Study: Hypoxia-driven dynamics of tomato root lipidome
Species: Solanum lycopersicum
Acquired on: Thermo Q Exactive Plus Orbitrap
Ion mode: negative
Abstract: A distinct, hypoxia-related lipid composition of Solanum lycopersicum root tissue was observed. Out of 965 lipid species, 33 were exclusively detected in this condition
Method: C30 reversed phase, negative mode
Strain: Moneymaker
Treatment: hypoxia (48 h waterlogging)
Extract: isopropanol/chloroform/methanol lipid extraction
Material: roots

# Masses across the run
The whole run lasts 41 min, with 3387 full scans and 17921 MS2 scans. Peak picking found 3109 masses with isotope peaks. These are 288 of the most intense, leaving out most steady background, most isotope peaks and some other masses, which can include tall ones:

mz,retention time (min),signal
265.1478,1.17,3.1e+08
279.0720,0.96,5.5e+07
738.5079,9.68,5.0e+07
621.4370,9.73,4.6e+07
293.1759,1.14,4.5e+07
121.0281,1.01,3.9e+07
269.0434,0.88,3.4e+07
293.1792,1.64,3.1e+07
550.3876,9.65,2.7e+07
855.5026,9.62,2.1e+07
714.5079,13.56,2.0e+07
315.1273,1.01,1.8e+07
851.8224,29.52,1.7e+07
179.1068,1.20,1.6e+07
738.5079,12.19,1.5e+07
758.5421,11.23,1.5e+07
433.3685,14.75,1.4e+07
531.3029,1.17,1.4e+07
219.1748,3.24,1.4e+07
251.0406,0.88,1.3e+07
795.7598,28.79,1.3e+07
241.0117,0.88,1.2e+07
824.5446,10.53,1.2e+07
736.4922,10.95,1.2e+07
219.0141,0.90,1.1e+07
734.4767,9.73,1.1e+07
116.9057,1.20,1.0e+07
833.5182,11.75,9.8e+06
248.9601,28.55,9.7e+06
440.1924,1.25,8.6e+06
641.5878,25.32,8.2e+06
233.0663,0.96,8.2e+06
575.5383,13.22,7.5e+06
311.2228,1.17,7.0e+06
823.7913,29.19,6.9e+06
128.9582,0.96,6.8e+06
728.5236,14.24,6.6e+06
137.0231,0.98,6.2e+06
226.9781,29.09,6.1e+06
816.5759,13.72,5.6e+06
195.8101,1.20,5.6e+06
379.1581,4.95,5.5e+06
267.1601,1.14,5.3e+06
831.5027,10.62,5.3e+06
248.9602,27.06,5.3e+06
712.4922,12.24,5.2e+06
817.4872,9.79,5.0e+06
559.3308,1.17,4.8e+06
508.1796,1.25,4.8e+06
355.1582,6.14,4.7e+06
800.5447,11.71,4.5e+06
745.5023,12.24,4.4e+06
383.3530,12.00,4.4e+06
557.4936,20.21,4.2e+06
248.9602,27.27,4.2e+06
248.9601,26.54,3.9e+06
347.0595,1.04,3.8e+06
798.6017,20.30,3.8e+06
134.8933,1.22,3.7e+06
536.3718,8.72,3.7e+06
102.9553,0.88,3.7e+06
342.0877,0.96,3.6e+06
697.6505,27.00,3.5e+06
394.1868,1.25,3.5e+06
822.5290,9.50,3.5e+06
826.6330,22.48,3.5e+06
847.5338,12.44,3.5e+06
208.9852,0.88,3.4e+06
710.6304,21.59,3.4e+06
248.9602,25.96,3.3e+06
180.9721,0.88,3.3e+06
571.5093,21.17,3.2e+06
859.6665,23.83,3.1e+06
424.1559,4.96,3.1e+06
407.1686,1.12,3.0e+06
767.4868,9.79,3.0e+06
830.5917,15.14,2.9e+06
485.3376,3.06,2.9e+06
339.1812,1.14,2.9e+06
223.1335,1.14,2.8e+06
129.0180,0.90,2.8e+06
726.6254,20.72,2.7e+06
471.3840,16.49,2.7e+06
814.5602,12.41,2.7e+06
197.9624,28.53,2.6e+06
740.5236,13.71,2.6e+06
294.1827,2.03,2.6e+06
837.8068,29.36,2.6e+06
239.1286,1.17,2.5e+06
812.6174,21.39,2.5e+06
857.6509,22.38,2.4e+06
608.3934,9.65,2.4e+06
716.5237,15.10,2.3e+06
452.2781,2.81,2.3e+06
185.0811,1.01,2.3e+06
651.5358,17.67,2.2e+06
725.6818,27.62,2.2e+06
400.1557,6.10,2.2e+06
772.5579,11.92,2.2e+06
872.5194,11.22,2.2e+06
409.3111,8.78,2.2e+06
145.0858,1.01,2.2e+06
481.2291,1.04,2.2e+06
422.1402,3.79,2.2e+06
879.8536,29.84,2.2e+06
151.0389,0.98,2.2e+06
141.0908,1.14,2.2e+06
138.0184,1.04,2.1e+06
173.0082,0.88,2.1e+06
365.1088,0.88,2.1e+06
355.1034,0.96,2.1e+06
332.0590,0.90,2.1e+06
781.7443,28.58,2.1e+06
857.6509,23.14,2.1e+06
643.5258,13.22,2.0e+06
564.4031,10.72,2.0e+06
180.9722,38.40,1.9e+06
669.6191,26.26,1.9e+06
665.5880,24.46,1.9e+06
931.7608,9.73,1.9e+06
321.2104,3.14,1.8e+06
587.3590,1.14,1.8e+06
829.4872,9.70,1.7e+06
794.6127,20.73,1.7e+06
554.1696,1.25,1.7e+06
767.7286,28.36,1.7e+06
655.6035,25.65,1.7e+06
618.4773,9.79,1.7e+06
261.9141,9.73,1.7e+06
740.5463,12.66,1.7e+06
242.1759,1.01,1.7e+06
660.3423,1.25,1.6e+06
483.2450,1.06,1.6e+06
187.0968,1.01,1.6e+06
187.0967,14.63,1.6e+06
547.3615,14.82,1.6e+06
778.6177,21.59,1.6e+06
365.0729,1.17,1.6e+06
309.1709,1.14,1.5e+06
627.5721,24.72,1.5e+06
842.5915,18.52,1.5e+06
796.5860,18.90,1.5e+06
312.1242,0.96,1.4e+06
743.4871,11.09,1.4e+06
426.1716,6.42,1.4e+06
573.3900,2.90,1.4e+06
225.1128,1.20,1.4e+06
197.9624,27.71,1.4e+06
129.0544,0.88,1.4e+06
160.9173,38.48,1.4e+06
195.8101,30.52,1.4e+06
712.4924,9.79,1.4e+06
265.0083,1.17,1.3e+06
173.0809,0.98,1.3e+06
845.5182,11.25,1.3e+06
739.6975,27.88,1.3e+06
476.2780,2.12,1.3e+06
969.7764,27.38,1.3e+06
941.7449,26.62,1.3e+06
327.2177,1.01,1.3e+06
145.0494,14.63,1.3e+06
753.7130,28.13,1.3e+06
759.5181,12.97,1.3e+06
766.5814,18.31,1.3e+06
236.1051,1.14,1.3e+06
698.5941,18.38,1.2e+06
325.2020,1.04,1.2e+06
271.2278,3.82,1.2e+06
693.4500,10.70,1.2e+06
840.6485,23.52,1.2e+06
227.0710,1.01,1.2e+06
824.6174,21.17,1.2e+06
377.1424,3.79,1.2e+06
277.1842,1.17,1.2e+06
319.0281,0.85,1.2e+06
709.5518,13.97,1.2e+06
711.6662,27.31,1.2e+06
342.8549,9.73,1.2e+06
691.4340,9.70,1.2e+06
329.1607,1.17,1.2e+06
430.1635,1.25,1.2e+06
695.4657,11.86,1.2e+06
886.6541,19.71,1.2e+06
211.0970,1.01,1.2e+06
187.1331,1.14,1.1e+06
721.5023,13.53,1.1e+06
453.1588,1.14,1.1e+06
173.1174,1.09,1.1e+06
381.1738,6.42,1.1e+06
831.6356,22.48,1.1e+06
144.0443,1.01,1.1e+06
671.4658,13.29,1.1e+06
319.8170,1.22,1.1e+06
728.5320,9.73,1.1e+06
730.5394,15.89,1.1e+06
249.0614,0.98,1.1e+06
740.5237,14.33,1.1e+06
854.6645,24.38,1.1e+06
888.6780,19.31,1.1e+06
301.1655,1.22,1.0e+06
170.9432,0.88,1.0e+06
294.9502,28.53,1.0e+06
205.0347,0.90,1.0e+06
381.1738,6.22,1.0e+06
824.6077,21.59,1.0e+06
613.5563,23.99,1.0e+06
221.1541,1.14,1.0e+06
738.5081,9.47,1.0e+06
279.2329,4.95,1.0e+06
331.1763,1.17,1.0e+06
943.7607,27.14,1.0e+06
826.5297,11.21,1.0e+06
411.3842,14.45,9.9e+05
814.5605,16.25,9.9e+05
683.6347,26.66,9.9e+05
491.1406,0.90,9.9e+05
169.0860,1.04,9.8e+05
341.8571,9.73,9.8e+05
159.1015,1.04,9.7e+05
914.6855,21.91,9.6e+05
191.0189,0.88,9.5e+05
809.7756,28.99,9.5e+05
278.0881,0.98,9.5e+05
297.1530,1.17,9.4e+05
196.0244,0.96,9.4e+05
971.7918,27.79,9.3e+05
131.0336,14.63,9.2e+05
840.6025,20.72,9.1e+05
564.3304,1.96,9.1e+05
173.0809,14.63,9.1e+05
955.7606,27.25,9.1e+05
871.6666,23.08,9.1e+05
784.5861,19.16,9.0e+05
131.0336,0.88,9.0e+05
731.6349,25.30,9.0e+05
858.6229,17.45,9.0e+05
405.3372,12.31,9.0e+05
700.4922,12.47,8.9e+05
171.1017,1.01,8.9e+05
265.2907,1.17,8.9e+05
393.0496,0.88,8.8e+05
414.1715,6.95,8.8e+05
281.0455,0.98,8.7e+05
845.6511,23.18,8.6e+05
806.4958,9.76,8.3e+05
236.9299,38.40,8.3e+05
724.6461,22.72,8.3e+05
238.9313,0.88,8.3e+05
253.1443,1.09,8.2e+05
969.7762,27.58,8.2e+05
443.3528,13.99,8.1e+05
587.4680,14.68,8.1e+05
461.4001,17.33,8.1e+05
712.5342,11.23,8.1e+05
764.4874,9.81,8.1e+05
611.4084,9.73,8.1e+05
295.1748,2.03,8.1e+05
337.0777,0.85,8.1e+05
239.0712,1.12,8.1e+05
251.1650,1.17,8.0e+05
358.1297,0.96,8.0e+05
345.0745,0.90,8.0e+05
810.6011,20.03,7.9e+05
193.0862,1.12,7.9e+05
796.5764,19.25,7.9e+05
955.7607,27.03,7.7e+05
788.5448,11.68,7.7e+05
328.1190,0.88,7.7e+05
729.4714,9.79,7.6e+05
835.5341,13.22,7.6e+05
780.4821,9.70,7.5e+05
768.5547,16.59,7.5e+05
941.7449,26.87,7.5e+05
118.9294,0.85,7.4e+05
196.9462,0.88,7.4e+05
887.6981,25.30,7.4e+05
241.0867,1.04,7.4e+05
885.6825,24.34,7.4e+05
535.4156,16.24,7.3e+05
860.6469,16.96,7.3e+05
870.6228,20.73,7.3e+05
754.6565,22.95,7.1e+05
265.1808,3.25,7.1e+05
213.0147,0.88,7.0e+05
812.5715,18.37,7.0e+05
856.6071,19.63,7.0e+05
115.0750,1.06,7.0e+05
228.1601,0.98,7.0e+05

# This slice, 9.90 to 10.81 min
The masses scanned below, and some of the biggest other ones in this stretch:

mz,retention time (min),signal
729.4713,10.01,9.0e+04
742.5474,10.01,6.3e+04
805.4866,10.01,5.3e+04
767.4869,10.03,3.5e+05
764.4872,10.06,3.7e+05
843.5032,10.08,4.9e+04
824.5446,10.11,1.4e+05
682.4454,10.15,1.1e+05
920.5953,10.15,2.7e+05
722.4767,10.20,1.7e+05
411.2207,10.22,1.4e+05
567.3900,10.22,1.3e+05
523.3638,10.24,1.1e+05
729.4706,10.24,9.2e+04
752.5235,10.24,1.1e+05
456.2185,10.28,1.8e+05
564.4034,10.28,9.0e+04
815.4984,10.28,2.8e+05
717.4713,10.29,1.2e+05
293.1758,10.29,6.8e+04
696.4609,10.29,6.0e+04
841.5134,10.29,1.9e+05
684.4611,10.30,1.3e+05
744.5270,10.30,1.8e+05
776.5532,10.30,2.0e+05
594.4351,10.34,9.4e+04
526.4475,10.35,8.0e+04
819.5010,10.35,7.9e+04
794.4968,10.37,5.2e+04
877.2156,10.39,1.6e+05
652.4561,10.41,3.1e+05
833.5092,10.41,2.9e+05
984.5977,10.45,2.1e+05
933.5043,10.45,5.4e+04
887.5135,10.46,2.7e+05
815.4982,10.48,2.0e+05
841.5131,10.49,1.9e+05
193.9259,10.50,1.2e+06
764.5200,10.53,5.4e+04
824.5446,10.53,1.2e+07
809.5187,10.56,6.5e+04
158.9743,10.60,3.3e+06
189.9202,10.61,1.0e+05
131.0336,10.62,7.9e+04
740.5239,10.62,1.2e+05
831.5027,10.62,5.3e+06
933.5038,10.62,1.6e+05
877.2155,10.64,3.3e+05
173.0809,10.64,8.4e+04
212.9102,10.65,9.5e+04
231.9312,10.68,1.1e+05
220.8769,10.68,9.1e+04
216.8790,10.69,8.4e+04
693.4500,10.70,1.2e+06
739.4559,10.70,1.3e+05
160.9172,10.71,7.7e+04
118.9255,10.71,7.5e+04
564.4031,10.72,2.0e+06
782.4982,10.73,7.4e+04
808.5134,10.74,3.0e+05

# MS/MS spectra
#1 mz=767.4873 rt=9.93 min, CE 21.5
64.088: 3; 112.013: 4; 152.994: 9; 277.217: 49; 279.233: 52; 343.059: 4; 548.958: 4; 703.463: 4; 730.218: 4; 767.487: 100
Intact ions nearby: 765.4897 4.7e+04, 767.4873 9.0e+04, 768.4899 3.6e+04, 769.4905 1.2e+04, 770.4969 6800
Level 3: PG 18:2_18:3 | C42H73O10P | [M-H]-.
Peak assignments: m/z 277.217 C18H29O2- | m/z 279.233 C18H31O2- | m/z 343.059 C14H16O8P- | m/z 767.487 precursor

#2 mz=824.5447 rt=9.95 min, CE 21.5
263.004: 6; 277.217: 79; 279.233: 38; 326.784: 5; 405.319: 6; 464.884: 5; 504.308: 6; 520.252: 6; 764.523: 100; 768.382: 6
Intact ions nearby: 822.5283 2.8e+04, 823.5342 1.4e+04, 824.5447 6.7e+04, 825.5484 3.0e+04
The fragments point to phosphatidylcholine: PC 18:2_18:3, C44H78NO8P, [M+HCOO]-. Double-bond positions are not determined.
Peak assignments: m/z 277.217 C18H29O2- | m/z 279.233 C18H31O2- | m/z 504.308 C25H47NO7P- | m/z 764.523 C43H75NO8P-

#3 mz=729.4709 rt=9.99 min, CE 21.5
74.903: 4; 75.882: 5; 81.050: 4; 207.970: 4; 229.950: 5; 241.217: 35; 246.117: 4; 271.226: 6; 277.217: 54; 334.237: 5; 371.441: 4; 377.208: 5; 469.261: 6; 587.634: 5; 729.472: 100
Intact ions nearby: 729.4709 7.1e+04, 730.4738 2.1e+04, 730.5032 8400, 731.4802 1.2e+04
Likely formula C39H71O10P ([M-H]-, ion C39H70O10P-).
Peak assignments: m/z 241.217 C15H29O2- | m/z 277.217 C18H29O2- | m/z 729.472 precursor

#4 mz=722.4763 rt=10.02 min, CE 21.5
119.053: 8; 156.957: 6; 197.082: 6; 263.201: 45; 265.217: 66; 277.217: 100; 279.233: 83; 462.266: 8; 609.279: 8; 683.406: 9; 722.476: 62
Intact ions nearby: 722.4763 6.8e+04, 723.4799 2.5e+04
Likely formula C40H70NO8P ([M-H]-, ion C40H69NO8P-).
Peak assignments: m/z 197.082 C10H13O4- | m/z 263.201 C17H27O2- | m/z 265.217 C17H29O2- | m/z 277.217 C18H29O2- | m/z 279.233 C18H31O2- | m/z 722.476 precursor

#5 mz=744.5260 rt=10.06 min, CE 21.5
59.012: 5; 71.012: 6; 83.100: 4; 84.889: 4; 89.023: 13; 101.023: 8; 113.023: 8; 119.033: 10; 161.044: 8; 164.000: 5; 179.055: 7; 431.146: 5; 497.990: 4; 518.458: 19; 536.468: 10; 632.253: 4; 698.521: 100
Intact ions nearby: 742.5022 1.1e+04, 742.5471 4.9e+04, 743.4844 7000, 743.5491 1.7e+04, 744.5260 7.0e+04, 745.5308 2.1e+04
The ion is C40H74NO11-.
Peak assignments: m/z 179.055 C6H11O6- | m/z 518.458 C33H60NO3- | m/z 536.468 C33H62NO4- | m/z 698.521 C39H72NO9-

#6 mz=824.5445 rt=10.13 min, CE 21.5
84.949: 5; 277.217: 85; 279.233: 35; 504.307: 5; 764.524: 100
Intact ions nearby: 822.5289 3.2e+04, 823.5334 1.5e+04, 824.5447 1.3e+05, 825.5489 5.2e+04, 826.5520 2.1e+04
Level 3: PC 18:2_18:3 | C44H78NO8P | [M+HCOO]-. Chain lengths come from the fragments; sn-positions and double-bond positions are open.
Peak assignments: m/z 277.217 C18H29O2- | m/z 279.233 C18H31O2- | m/z 764.524 C43H75NO8P-

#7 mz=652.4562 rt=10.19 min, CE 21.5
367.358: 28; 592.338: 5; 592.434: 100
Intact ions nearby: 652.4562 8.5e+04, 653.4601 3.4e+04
LPC 24:0, C32H66NO7P, [M+HCOO]-; lysophosphatidylcholine by its class-specific fragments.
Peak assignments: m/z 367.358 C24H47O2- | m/z 592.434 C31H63NO7P-

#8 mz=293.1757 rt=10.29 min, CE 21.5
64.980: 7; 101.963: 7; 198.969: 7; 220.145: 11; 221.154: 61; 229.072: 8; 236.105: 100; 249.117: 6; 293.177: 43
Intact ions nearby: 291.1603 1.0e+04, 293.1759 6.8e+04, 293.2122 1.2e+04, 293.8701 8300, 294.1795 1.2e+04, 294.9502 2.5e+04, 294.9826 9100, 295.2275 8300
Likely formula C17H26O4 ([M-H]-, ion C17H25O4-).
Possible structures for C17H26O4 [M-H]- (probability): CC(C)(C)C1=CC(O)(CCC(=O)O)C=C(C(C)(C)C)C1=O 0.36 | CCOC(=O)C1=CC(O)(C(C)(C)C)C(=O)C(C(C)(C)C)=C1 0.04 | (3,5-ditert-butyl-4-hydroxyphenyl) 3-hydroxypropanoate, CC(C)(C)c1cc(OC(=O)CCO)cc(C(C)(C)C)c1O 0.04 | not listed 0.56
Peak assignments: m/z 221.154 C14H21O2- | m/z 236.105 C13H16O4-• | m/z 293.177 precursor

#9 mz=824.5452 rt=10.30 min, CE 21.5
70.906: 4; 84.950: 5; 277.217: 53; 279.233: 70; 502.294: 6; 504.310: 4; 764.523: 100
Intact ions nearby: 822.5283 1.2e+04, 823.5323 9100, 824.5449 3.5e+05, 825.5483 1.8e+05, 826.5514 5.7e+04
[M+HCOO]- of PC 18:2_18:3, C44H78NO8P (rule-based lipid annotation).
Peak assignments: m/z 277.217 C18H29O2- | m/z 279.233 C18H31O2- | m/z 502.294 C25H45NO7P- | m/z 764.523 C43H75NO8P-

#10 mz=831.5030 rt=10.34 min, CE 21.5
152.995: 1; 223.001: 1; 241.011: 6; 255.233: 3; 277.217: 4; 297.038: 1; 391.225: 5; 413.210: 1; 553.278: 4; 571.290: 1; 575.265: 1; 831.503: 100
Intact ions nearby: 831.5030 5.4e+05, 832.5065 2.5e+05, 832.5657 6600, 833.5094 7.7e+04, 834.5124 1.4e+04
Fragments are those of a phosphatidylinositol. Mass fits PI 16:0_18:3, C43H77O13P, as [M-H]-.
Peak assignments: m/z 152.995 C3H6O5P- | m/z 223.001 C6H8O7P- | m/z 241.011 C6H10O8P- | m/z 255.233 C16H31O2- | m/z 277.217 C18H29O2- | m/z 297.038 C9H14O9P- | m/z 391.225 C19H36O6P- | m/z 413.210 C21H34O6P- | m/z 553.278 C25H46O11P- | m/z 571.290 C25H48O12P- | m/z 831.503 precursor

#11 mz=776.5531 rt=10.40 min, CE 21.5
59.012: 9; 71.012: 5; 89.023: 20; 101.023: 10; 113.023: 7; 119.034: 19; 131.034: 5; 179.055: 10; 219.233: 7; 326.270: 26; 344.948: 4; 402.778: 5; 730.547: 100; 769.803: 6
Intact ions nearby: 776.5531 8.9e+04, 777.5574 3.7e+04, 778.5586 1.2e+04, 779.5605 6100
The ion is C41H78NO12-.
Peak assignments: m/z 131.034 C5H7O4- | m/z 179.055 C6H11O6- | m/z 326.270 C19H36NO3- | m/z 730.547 C40H76NO10-

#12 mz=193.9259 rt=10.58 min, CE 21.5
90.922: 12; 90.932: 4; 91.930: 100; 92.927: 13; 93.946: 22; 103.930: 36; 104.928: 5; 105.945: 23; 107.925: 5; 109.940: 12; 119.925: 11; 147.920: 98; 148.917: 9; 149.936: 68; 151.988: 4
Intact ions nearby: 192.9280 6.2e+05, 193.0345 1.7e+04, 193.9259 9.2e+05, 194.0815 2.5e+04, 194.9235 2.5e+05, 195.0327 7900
Reads as inorganic or metal-containing ion.

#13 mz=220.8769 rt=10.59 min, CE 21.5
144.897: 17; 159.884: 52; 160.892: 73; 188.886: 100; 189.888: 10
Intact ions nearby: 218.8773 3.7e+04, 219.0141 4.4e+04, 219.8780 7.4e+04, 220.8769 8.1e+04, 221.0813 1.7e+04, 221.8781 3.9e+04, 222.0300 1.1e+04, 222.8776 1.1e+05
Reads as inorganic or metal-containing ion.

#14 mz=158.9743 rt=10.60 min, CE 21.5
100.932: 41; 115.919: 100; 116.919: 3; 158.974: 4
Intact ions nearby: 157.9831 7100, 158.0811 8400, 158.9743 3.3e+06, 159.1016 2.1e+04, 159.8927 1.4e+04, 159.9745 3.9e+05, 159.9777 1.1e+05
Reads as inorganic or metal-containing ion.

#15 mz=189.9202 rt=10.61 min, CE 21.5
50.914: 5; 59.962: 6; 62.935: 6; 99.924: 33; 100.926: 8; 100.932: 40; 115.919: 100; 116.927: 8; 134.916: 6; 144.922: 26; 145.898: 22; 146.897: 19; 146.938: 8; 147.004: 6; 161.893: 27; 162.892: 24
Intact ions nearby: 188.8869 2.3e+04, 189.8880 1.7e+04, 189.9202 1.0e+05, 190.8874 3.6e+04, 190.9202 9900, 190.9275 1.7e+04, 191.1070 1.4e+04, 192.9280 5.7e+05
Reads as inorganic or metal-containing ion.

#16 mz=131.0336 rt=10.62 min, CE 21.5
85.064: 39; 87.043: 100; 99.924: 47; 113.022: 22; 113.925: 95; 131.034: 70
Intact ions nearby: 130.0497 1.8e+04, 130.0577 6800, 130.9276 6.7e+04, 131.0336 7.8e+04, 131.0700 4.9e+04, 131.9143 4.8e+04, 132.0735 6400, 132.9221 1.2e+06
Neutral losses: CO2 to 87.043. No confident formula. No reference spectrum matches. The spectrum may be mixed.

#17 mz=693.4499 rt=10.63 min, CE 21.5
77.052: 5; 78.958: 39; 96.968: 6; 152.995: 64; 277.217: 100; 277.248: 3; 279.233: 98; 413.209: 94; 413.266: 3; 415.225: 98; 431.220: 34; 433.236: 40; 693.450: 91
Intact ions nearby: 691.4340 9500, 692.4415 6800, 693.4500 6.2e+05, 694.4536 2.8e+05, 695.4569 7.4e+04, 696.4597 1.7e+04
phosphatidic acid; PA 18:2_18:3; C39H67O8P; [M-H]-. Chain lengths come from the fragments; sn-positions and double-bond positions are open.
Peak assignments: m/z 277.217 C18H29O2- | m/z 279.233 C18H31O2- | m/z 413.209 C21H34O6P- | m/z 415.225 C21H36O6P- | m/z 431.220 C21H36O7P- | m/z 433.236 C21H38O7P- | m/z 693.450 precursor

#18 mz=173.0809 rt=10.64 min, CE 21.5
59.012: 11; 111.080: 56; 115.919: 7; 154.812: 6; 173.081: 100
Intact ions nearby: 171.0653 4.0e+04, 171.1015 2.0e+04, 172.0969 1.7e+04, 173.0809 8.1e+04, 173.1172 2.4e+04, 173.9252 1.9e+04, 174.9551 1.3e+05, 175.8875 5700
Reads as inorganic or metal-containing ion. A better scan would help confirm this.

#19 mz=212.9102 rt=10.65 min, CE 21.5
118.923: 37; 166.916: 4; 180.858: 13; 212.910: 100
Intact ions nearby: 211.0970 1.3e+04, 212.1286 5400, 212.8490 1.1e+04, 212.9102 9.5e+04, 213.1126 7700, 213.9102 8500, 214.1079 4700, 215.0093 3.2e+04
Reads as inorganic or metal-containing ion. A better scan would help confirm this.

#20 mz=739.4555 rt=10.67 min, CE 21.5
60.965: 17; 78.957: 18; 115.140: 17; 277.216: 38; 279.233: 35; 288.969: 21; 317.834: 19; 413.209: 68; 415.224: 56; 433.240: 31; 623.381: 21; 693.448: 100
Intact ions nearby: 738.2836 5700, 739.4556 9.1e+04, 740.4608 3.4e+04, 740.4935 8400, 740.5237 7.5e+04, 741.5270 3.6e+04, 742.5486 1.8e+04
Comes out with scan 17, and the two masses fit one molecule, C39H67O8P, as [M-H]- there and [M+HCOO]- here. That would make the ion C40H68O10P-.
Peak assignments: m/z 277.216 C18H29O2- | m/z 279.233 C18H31O2- | m/z 413.209 C21H34O6P- | m/z 415.224 C21H36O6P- | m/z 693.448 C39H66O8P-

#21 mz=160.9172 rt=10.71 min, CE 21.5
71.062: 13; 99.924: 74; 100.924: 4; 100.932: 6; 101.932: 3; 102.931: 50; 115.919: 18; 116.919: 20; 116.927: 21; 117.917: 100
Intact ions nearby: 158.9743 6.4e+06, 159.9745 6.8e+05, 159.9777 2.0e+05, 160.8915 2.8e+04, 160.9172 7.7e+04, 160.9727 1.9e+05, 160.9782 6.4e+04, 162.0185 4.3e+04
Reads as inorganic or metal-containing ion. The spectrum may be mixed.

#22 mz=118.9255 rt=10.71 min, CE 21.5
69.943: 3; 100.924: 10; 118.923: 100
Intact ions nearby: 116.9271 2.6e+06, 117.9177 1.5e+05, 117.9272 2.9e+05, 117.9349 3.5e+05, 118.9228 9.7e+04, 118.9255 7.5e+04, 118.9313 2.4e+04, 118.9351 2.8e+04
Reads as inorganic or metal-containing ion. A better scan would help confirm this. The spectrum may be mixed.

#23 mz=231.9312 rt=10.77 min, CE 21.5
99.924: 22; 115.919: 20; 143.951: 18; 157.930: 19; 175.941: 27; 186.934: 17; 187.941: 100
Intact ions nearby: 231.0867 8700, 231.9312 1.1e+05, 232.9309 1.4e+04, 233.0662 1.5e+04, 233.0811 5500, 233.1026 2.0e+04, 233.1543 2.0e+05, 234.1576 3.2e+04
Reads as inorganic or metal-containing ion.

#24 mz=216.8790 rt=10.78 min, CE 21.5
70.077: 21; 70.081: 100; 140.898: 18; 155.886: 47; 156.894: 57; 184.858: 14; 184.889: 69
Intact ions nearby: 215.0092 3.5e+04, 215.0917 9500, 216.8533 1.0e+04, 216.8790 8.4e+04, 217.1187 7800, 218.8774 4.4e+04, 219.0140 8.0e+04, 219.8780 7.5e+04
Reads as inorganic or metal-containing ion.

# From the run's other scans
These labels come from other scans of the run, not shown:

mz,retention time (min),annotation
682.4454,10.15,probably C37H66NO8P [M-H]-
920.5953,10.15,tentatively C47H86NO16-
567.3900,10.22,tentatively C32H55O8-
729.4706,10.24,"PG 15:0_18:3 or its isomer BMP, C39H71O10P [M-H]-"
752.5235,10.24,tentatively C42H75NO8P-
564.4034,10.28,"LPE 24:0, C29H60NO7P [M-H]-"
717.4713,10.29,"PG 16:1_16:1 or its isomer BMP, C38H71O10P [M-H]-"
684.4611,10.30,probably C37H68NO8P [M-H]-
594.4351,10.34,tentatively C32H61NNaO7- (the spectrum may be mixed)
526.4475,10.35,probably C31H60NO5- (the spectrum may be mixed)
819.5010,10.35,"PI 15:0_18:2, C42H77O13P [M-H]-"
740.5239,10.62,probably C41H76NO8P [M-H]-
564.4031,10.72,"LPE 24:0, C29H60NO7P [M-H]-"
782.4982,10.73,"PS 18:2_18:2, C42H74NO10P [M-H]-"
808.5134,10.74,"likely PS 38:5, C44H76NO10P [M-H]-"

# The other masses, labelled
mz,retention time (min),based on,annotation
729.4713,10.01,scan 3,probably C39H71O10P [M-H]-
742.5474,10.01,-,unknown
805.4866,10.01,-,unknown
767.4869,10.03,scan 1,"PG 18:2_18:3 or its isomer BMP, C42H73O10P [M-H]-"
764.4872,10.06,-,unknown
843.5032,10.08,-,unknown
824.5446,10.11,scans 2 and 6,"PC 18:2_18:3, C44H78NO8P [M+HCOO]-"
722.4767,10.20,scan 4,probably C40H70NO8P [M-H]-
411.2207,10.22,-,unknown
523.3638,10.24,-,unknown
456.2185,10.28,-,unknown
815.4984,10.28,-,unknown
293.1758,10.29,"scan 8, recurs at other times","probably C17H26O4 [M-H]- (perhaps background, or a peak's tail)"
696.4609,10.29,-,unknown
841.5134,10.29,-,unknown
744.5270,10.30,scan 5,C40H74NO11-
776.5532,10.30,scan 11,C41H78NO12-
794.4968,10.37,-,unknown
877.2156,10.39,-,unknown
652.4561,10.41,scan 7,"LPC 24:0, C32H66NO7P [M+HCOO]-"
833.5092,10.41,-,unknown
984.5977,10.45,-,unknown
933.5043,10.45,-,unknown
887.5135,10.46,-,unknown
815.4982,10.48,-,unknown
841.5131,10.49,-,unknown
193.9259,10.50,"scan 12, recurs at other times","probably an inorganic or metal-containing ion (perhaps background, or a peak's tail)"
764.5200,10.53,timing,probably an in-source fragment of the molecule that gives 824.5446 (PC 18:2_18:3)
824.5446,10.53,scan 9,"PC 18:2_18:3, C44H78NO8P [M+HCOO]-"
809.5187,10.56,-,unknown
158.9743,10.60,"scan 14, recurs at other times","probably an inorganic or metal-containing ion (perhaps background, or a peak's tail)"
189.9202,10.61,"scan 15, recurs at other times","probably an inorganic or metal-containing ion (perhaps background, or a peak's tail)"
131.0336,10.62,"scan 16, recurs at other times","unknown (perhaps background, or a peak's tail)"
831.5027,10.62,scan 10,"PI 16:0_18:3, C43H77O13P [M-H]-"
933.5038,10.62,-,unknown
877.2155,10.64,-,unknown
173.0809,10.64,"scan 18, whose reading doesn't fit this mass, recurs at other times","unknown (perhaps background, or a peak's tail)"
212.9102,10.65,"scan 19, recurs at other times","probably an inorganic or metal-containing ion (perhaps background, or a peak's tail)"
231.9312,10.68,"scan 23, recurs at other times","probably an inorganic or metal-containing ion (perhaps background, or a peak's tail)"
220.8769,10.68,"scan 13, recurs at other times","probably an inorganic or metal-containing ion (perhaps background, or a peak's tail)"
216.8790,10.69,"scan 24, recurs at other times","probably an inorganic or metal-containing ion (perhaps background, or a peak's tail)"
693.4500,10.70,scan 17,"PA 18:2_18:3, C39H67O8P [M-H]-"
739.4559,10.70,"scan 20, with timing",probably [M+HCOO]- of the molecule that gives 693.4500 (PA 18:2_18:3)
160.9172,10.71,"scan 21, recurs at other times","probably an inorganic or metal-containing ion (perhaps background, or a peak's tail)"
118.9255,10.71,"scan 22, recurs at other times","probably an inorganic or metal-containing ion (perhaps background, or a peak's tail)"

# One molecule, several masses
- At 10.53 min, 2 masses probably come from one molecule, PC 18:2_18:3 (C44H78NO8P): 824.5446 [M+HCOO]- and 764.5200 fragment.
- At 10.70 min, 2 masses probably come from one molecule, PA 18:2_18:3 (C39H67O8P): 693.4500 [M-H]- and 739.4559 [M+HCOO]-.